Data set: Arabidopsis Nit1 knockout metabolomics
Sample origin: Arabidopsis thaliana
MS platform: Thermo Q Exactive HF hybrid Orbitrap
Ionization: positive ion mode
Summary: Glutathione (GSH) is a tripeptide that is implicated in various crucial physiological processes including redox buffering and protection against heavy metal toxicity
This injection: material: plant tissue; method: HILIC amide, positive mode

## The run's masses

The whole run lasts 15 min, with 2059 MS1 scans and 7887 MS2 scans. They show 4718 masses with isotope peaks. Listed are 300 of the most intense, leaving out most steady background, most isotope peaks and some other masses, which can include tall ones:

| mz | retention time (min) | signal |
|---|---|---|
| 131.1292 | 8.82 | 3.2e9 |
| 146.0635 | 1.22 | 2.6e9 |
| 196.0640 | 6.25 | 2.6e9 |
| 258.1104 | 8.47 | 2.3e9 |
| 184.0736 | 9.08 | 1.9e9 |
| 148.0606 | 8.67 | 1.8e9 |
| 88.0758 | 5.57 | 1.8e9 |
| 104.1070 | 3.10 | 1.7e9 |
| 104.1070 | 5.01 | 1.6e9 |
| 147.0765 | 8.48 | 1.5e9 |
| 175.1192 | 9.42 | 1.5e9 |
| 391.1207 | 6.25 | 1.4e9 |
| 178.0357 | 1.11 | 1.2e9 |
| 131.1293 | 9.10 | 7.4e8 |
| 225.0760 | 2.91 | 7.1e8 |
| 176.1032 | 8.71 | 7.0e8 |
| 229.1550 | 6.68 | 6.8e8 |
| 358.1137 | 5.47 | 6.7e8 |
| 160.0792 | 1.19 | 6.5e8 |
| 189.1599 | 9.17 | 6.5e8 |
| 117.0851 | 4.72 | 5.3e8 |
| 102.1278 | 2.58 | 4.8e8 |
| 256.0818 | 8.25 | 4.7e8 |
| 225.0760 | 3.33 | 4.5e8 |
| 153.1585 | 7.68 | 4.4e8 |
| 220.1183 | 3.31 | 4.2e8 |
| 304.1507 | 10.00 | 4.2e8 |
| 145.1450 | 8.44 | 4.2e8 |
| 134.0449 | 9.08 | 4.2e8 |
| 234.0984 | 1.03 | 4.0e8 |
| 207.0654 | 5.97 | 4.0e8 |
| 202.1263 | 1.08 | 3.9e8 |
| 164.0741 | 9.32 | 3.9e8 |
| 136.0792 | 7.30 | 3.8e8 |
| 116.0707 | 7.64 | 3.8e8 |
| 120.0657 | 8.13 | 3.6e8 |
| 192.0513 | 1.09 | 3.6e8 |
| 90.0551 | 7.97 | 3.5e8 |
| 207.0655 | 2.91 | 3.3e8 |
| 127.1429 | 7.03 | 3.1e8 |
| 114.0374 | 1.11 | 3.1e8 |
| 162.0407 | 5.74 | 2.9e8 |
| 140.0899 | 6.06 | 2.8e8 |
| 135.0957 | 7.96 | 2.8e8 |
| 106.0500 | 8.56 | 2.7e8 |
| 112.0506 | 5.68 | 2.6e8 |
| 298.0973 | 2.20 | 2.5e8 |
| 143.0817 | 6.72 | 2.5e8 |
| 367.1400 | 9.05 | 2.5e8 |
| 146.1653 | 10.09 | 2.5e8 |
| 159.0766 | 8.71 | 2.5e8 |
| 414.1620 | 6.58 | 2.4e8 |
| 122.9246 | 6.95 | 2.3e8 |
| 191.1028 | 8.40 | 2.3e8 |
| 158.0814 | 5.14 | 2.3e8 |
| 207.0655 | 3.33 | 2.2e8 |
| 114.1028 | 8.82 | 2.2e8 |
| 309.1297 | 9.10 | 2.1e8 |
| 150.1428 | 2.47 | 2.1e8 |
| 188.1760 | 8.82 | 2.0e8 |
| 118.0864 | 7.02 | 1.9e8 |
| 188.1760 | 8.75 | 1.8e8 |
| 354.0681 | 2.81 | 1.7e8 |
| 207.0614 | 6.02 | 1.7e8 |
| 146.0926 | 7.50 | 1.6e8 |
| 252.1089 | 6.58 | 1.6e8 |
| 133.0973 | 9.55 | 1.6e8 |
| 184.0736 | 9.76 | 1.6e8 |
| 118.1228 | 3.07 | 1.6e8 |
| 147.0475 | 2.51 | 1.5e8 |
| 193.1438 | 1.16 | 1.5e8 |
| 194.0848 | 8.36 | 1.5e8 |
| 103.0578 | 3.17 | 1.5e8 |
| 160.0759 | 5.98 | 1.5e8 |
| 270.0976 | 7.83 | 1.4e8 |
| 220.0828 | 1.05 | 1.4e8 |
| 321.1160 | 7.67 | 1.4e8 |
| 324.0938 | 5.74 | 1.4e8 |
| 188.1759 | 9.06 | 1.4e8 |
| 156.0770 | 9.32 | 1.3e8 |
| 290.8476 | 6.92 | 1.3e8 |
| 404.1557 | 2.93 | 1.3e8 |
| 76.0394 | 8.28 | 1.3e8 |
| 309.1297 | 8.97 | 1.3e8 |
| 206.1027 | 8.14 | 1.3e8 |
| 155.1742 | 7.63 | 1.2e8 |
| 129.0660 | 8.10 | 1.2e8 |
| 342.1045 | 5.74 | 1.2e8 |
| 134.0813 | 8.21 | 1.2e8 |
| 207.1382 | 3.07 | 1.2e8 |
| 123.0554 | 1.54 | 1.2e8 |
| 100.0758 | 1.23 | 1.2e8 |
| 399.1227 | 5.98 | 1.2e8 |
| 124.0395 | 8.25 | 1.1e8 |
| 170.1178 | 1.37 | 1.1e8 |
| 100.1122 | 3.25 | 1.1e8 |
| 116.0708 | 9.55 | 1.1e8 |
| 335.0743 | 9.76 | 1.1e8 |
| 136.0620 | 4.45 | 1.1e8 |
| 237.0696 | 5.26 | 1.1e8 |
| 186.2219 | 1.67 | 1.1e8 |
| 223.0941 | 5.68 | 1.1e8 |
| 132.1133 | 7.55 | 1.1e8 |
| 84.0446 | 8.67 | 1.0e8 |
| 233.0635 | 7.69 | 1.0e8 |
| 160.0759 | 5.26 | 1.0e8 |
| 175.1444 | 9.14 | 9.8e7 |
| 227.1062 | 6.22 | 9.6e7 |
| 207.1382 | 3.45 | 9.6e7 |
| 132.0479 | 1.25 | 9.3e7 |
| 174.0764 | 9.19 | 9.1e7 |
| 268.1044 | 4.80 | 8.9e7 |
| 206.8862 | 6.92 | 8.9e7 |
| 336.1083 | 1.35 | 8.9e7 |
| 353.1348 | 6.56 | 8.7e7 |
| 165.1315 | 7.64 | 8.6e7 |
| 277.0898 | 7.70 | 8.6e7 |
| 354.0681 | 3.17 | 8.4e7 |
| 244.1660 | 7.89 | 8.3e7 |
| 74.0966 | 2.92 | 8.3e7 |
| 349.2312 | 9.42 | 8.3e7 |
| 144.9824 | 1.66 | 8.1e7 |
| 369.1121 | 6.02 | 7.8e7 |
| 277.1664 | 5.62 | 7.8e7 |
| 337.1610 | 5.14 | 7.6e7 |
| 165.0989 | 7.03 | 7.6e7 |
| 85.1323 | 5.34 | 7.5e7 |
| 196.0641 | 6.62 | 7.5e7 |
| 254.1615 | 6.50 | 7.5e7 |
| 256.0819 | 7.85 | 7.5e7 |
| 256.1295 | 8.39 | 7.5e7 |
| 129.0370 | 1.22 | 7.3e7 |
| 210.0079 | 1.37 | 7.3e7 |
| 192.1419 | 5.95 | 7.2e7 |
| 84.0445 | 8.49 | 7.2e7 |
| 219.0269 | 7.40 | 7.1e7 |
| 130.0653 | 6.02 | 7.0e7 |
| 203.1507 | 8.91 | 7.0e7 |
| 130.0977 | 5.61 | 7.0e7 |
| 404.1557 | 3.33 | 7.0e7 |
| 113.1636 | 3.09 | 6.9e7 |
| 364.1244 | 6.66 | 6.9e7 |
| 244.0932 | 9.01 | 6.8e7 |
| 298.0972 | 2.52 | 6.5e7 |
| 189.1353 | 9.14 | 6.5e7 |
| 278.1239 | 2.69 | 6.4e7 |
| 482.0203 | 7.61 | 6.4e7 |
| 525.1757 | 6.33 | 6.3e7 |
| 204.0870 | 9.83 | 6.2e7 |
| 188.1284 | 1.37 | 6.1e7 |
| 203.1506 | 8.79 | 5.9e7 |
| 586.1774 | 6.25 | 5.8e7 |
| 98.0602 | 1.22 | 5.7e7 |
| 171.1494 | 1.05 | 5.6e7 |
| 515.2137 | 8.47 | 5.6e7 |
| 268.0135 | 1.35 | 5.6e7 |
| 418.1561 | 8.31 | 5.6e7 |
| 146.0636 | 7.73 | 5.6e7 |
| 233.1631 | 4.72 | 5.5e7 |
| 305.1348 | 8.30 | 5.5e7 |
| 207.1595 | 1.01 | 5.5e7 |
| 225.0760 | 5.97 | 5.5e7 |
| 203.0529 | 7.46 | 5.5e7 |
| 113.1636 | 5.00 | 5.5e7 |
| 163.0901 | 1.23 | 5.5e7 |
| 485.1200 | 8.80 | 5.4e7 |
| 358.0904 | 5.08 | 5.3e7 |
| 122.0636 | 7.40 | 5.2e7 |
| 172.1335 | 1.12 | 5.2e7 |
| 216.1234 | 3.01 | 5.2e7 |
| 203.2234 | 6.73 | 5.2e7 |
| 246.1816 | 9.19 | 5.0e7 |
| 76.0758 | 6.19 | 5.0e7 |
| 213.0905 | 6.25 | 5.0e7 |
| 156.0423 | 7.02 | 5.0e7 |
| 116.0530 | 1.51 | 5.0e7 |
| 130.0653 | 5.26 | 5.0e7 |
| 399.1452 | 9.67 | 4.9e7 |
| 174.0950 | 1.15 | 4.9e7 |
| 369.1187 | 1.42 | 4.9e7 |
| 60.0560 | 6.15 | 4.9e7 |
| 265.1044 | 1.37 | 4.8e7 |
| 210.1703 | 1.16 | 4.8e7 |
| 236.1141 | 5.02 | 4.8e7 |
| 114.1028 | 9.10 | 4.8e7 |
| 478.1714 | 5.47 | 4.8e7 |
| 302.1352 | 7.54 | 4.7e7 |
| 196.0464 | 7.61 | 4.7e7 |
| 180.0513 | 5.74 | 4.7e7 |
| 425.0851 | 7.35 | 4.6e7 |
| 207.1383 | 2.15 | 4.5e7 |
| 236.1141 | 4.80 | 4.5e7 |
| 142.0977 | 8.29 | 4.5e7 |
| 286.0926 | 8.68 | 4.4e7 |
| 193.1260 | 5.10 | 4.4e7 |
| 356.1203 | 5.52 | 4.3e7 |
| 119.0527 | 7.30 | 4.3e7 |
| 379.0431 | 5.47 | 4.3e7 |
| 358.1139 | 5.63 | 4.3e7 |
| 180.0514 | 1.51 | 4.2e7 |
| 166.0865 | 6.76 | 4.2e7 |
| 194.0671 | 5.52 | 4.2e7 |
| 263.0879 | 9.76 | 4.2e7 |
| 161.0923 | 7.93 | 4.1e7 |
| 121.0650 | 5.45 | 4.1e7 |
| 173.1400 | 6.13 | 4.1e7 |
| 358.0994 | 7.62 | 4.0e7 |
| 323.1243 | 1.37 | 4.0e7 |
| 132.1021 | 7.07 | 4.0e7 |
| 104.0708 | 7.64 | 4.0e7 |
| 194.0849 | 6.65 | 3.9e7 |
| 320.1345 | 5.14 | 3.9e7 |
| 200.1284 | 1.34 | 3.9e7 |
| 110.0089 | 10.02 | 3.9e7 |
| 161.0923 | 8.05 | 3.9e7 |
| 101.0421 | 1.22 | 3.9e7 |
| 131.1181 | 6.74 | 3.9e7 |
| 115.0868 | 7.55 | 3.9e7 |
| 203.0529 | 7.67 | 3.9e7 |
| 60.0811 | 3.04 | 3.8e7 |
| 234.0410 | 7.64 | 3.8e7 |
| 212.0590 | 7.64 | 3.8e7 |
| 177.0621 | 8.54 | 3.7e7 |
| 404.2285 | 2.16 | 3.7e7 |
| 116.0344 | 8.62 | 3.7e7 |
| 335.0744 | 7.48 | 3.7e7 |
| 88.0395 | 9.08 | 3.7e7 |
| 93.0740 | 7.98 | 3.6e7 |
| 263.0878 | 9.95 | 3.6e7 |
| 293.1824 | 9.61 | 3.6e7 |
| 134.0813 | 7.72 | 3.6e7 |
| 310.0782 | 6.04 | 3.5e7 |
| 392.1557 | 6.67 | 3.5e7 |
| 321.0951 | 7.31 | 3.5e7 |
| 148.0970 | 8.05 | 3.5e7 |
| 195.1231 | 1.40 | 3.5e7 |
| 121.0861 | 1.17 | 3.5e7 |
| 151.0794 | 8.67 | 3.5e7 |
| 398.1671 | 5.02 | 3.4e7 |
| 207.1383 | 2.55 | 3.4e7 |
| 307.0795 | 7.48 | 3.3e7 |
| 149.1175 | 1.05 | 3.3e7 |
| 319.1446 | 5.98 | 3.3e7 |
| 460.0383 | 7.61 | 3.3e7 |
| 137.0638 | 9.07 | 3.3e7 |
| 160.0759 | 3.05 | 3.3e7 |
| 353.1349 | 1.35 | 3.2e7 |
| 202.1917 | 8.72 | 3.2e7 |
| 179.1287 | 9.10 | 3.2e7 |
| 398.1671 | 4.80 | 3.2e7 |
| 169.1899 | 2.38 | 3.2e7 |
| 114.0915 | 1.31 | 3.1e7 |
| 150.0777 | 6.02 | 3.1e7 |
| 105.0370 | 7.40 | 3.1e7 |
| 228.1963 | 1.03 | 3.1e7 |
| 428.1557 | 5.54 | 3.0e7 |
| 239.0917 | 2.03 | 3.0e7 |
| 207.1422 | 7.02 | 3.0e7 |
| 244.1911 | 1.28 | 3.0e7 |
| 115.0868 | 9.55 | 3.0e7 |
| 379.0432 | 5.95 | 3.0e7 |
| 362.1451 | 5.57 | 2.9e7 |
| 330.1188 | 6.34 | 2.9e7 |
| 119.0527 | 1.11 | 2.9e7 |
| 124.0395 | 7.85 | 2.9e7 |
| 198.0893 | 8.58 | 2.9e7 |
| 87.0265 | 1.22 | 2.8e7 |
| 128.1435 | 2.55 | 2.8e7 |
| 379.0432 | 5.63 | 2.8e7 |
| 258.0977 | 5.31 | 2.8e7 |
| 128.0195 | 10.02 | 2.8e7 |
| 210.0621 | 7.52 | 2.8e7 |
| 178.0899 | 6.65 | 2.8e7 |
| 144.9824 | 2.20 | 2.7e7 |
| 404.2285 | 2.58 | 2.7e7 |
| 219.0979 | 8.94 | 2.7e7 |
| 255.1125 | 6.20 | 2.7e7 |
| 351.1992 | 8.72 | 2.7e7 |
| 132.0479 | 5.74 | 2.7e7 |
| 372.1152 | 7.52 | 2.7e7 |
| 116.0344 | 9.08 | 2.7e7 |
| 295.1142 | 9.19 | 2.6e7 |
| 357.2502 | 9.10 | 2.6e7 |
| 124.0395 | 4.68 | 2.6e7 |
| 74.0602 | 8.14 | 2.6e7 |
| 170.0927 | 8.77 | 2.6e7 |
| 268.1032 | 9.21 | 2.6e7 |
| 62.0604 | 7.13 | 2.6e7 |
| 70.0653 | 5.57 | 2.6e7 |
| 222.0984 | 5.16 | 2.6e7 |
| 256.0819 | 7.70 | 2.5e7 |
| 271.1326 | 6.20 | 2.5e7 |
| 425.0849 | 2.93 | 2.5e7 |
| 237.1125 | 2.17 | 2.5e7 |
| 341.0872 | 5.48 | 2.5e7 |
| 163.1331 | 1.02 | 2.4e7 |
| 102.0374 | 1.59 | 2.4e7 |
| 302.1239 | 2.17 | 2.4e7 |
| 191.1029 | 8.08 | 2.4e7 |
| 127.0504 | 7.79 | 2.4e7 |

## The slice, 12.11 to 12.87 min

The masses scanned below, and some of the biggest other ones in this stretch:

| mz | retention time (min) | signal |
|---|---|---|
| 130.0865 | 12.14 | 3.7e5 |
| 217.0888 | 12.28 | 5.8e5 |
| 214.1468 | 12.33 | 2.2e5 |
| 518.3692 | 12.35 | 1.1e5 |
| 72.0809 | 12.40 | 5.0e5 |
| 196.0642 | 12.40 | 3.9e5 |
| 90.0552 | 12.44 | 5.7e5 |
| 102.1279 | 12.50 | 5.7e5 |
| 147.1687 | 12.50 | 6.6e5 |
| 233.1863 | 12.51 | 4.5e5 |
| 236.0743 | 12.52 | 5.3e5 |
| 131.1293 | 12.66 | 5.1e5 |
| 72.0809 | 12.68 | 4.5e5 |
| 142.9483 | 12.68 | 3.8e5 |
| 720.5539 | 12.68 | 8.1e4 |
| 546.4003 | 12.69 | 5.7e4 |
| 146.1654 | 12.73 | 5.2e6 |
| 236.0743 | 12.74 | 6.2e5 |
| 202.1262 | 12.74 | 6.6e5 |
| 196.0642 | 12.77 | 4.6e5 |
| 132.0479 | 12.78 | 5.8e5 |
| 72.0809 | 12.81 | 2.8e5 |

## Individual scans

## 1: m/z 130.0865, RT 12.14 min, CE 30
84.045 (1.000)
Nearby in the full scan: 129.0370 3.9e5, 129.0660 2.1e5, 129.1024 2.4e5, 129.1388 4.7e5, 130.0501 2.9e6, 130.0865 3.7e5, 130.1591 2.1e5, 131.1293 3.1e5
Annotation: Tentatively Pipecolic acid, O=C(O)C1CCCCN1 (C6H11NO2, [M+H]+). Class: Carboxylic acids and derivatives. The spectrum may be mixed.
Structure candidates for C6H11NO2 [M+H]+, most likely first:
Pipecolic acid, O=C(O)C1CCCCN1 (0.65)
none of these (0.35)
Fragment ions:
84.045 = C4H6NO+

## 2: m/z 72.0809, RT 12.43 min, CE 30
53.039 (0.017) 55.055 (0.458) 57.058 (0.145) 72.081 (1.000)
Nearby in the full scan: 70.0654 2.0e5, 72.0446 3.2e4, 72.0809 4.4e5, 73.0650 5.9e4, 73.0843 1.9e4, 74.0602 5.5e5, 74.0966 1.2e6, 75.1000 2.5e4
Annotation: The ion is C4H10N+. May be an in-source fragment.
Fragment ions:
55.055 = C4H7+
72.081 = C4H10N+ (precursor)

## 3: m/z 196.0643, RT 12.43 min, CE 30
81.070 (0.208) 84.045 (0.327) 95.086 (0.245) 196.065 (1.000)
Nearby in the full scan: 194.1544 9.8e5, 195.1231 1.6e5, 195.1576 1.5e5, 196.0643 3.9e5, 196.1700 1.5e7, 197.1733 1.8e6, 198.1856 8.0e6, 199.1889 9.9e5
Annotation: [M+H]+ of C6H13NO4S, probably MES, O=S(=O)(O)CCN1CCOCC1. This scan alone may not settle the call. The spectrum may be mixed.
Structure candidates for C6H13NO4S [M+H]+, most likely first:
MES, O=S(=O)(O)CCN1CCOCC1 (0.88)
none of these (0.12)
Fragment ions:
81.070 = C6H9+
84.045 = C4H6NO+
196.065 = C6H14NO4S+ (precursor)

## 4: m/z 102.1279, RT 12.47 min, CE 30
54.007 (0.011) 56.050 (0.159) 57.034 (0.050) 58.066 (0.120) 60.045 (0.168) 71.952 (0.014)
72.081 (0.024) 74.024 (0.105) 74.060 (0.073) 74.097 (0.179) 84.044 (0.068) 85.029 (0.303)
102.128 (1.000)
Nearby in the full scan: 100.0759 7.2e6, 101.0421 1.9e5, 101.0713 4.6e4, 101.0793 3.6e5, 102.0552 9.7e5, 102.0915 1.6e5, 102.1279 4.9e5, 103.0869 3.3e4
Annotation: The ion is C6H16N+. The spectrum may be mixed.

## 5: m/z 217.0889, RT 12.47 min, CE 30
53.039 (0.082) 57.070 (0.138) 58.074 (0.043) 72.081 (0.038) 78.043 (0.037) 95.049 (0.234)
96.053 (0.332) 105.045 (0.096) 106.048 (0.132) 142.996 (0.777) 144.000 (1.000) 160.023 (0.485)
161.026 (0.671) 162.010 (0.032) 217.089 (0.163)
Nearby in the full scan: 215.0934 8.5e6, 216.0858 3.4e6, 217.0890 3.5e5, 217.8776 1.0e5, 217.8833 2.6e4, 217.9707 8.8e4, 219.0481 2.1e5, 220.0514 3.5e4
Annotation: Probably not a sample metabolite as such: magnesium adduct ion, MgC4H16N3O4Na+.

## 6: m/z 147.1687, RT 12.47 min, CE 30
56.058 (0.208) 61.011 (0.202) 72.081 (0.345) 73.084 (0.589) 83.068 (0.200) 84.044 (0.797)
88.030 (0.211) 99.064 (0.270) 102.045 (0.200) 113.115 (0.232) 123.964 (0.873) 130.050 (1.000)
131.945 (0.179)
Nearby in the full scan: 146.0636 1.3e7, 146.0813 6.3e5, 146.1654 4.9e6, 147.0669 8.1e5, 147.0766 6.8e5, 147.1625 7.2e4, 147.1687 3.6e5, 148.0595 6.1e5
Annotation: The ion is C7H20N3+. The selected precursor is its M+1 isotope peak. The spectrum may be mixed.

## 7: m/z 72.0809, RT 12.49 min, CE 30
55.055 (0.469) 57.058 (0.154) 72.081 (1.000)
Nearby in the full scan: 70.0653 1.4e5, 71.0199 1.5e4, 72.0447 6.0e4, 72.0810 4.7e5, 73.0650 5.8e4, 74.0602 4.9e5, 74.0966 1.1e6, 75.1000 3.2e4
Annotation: The ion is C4H10N+. May be an in-source fragment.
Fragment ions:
55.055 = C4H7+
72.081 = C4H10N+ (precursor)

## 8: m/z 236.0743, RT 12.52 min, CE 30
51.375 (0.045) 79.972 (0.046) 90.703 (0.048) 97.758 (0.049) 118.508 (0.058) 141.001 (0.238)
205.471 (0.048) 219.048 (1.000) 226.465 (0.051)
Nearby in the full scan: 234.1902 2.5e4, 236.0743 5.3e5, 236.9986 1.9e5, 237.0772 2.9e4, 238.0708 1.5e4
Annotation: The ion is C12H14NO2S+.
Fragment ions:
141.001 = C6H5O2S+
219.048 = C12H11O2S+

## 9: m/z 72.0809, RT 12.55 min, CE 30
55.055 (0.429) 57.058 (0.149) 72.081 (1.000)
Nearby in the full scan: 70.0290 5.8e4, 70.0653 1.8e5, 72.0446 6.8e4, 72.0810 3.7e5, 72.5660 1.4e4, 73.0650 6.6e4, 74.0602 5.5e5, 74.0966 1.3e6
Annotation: The ion is C4H10N+. May be an in-source fragment.
Fragment ions:
55.055 = C4H7+
72.081 = C4H10N+ (precursor)

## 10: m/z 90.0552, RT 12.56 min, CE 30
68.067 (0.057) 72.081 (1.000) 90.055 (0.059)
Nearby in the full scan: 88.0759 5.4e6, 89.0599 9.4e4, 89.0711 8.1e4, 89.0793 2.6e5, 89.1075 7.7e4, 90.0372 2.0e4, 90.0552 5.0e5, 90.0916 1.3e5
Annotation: The ion is C3H8NO2+. This scan alone may not settle the call. Some main peaks are unassigned, so the spectrum may be mixed.

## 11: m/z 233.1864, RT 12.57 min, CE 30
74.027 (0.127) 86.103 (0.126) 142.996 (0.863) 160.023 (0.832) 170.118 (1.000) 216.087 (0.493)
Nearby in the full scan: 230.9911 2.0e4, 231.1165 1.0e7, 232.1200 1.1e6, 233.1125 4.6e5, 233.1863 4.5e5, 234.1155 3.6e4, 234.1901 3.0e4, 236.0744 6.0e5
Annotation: Ion formula probably C11H25N2O3+. Some main peaks are unassigned, so the spectrum may be mixed. The spectrum may be mixed.

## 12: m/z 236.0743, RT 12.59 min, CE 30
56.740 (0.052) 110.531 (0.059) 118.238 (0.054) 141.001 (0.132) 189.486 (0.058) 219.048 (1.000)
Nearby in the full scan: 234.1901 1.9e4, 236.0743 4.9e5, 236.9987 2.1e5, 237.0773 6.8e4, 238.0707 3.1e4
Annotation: C12H10O2S, seen as [M+NH4]+; assigned to Diphenylsulfone, O=S(=O)(c1ccccc1)c1ccccc1. Class: Benzene and substituted derivatives.
Structure candidates for C12H10O2S [M+NH4]+, most likely first:
Diphenylsulfone, O=S(=O)(c1ccccc1)c1ccccc1 (0.95)
none of these (0.05)
Fragment ions:
141.001 = C6H5O2S+ (*S(=O)(=O)c1ccccc1)
219.048 = C12H11O2S+

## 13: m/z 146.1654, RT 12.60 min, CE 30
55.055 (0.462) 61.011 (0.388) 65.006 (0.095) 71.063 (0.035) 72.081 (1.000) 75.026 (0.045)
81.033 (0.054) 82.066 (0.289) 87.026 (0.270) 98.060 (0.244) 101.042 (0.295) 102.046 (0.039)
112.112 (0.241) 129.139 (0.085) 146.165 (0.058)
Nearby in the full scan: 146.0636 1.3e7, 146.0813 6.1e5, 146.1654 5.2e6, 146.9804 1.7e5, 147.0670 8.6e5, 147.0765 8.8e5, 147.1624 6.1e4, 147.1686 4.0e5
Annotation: Tentatively spermidine, NCCCCNCCCN (C7H19N3, [M+H]+). The spectrum may be mixed.

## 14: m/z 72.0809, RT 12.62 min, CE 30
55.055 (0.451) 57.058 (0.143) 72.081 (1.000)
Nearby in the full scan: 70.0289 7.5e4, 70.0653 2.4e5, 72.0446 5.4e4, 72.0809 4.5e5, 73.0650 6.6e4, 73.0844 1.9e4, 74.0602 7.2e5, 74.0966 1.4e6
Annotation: The ion is C4H10N+. May be an in-source fragment.
Fragment ions:
55.055 = C4H7+
72.081 = C4H10N+ (precursor)

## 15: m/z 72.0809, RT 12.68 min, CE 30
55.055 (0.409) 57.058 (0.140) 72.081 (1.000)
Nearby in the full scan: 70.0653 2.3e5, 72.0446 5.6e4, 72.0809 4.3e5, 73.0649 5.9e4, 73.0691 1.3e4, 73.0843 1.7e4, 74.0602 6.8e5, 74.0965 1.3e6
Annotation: The ion is C4H10N+. May be an in-source fragment.
Fragment ions:
55.055 = C4H7+
72.081 = C4H10N+ (precursor)

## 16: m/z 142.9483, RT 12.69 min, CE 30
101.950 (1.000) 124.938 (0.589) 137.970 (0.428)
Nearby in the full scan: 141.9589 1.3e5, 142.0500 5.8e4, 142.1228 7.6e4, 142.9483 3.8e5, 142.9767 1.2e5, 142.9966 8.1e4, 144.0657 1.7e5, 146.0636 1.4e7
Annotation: Likely inorganic or metal-containing ion.

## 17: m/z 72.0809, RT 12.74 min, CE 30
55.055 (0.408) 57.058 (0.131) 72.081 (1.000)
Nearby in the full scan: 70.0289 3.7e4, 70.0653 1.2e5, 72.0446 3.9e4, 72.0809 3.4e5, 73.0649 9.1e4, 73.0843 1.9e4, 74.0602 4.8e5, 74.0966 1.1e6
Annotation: The ion is C4H10N+. May be an in-source fragment.
Fragment ions:
55.055 = C4H7+
72.081 = C4H10N+ (precursor)

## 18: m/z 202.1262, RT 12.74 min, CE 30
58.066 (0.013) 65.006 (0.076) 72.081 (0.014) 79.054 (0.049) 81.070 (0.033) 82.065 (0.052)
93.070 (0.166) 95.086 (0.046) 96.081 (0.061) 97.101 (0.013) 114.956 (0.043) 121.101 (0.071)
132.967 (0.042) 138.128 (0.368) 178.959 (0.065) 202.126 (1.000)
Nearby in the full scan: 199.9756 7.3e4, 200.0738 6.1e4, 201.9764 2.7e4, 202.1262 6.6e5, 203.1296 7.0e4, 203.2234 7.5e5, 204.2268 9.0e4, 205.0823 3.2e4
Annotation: [M+H]+ of C10H19NOS, probably 9-methanesulfinylnonanenitrile, C[S+]([O-])CCCCCCCCC#N. Class: Sulfoxides.
Structure candidates for C10H19NOS [M+H]+, most likely first:
9-methanesulfinylnonanenitrile, C[S+]([O-])CCCCCCCCC#N (0.78)
none of these (0.22)
Fragment ions:
65.006 = CH5OS+
79.054 = C6H7+
81.070 = C6H9+
82.065 = C5H8N+ (*CCCCC#N)
93.070 = C7H9+
95.086 = C7H11+
96.081 = C6H10N+ (*CCCCCC#N)
121.101 = C9H13+
138.128 = C9H16N+ (*CCCCCCCCC#N)
202.126 = C10H20NOS+ (precursor)

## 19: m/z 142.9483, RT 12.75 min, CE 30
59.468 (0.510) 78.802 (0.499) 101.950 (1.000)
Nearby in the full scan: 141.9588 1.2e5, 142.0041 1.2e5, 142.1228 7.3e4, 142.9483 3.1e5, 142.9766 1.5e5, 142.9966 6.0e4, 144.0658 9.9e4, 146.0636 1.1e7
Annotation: Likely inorganic or metal-containing ion. This scan alone may not settle the call.

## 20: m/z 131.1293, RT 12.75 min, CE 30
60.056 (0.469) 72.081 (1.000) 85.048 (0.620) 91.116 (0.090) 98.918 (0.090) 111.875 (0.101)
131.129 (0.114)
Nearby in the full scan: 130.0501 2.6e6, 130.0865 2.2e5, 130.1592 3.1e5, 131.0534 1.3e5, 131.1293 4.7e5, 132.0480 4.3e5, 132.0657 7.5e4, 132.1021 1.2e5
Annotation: Tentatively Agmatine, N=C(N)NCCCCN (C5H14N4, [M+H]+). Class: Organonitrogen compounds.
Structure candidates for C5H14N4 [M+H]+, most likely first:
Agmatine, N=C(N)NCCCCN (0.67)
none of these (0.33)
Fragment ions:
72.081 = C4H10N+
131.129 = C5H15N4+ (precursor)

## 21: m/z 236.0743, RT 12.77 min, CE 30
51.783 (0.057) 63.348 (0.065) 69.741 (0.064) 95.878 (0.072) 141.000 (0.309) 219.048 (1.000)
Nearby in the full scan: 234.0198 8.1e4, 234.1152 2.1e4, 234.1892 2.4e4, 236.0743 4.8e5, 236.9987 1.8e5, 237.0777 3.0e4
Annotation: Ion formula probably C12H14NO2S+.
Fragment ions:
141.000 = C6H5O2S+
219.048 = C12H11O2S+

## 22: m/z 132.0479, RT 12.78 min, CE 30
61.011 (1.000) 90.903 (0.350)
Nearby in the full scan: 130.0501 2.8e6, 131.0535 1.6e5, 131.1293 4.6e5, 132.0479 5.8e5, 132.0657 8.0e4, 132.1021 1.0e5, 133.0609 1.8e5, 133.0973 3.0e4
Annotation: The ion is C5H10NOS+.
Fragment ions:
61.011 = C2H5S+

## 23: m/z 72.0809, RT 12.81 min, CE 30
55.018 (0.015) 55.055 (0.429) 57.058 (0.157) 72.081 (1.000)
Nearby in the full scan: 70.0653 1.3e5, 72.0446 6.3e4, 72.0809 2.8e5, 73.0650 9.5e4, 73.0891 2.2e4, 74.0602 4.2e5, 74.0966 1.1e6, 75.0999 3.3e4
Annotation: Ion formula probably C4H10N+. May be an in-source fragment.
Fragment ions:
55.055 = C4H7+
72.081 = C4H10N+ (precursor)

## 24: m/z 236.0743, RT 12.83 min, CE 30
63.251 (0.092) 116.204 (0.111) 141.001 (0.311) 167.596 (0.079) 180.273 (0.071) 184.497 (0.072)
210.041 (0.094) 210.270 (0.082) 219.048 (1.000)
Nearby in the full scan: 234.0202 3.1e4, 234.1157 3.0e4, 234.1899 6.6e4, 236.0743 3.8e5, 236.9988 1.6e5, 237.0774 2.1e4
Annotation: The ion is C12H14NO2S+.
Fragment ions:
141.001 = C6H5O2S+
219.048 = C12H11O2S+

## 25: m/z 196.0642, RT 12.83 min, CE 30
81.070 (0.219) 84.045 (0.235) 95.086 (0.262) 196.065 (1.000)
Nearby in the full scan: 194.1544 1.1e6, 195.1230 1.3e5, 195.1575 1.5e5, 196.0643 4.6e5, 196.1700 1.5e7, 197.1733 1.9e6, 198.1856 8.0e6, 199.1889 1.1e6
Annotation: Ion formula probably C6H14NO4S+. This scan alone may not settle the call. The spectrum may be mixed.
Fragment ions:
81.070 = C6H9+
84.045 = C4H6NO+
196.065 = C6H14NO4S+ (precursor)

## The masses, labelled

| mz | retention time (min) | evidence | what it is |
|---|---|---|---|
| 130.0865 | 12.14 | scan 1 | tentatively Pipecolic acid, C6H11NO2 [M+H]+ (the spectrum may be mixed) |
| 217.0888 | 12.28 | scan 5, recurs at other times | probably a magnesium adduct ion (perhaps background, or a peak's tail) |
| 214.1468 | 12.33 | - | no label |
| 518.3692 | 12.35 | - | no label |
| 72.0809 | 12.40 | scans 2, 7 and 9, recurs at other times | C4H10N+ (perhaps background, or a peak's tail) |
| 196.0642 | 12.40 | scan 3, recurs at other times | likely MES, C6H13NO4S [M+H]+ (the spectrum may be mixed), usually a lab contaminant (perhaps background, or a peak's tail) |
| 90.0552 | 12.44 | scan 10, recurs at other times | probably C3H8NO2+ (the spectrum may be mixed) (perhaps background, or a peak's tail) |
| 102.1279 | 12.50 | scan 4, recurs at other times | probably C6H16N+ (the spectrum may be mixed) (perhaps background, or a peak's tail) |
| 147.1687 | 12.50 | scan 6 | perhaps an isotope peak of C7H20N3+ |
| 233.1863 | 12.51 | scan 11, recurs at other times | tentatively C11H25N2O3+ (the spectrum may be mixed) (perhaps background, or a peak's tail) |
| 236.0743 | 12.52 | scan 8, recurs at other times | C12H14NO2S+ (perhaps background, or a peak's tail) |
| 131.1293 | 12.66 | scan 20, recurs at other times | tentatively Agmatine, C5H14N4 [M+H]+ (perhaps background, or a peak's tail) |
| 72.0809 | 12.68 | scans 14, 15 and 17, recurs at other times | C4H10N+ (perhaps background, or a peak's tail) |
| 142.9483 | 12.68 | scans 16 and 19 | probably an inorganic or metal-containing ion |
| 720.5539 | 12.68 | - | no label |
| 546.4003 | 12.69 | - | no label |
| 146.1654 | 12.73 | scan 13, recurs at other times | tentatively spermidine, C7H19N3 [M+H]+ (the spectrum may be mixed) (perhaps background, or a peak's tail) |
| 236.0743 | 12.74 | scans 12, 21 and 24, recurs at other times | Diphenylsulfone, C12H10O2S [M+NH4]+, usually a lab contaminant (perhaps background, or a peak's tail) |
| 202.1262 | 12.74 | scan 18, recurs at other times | likely 9-methanesulfinylnonanenitrile, C10H19NOS [M+H]+ (perhaps background, or a peak's tail) |
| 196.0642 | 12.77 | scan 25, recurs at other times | tentatively C6H14NO4S+ (the spectrum may be mixed) (perhaps background, or a peak's tail) |
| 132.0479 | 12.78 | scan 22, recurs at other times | C5H10NOS+ (perhaps background, or a peak's tail) |
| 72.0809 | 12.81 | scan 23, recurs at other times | tentatively C4H10N+ (perhaps background, or a peak's tail) |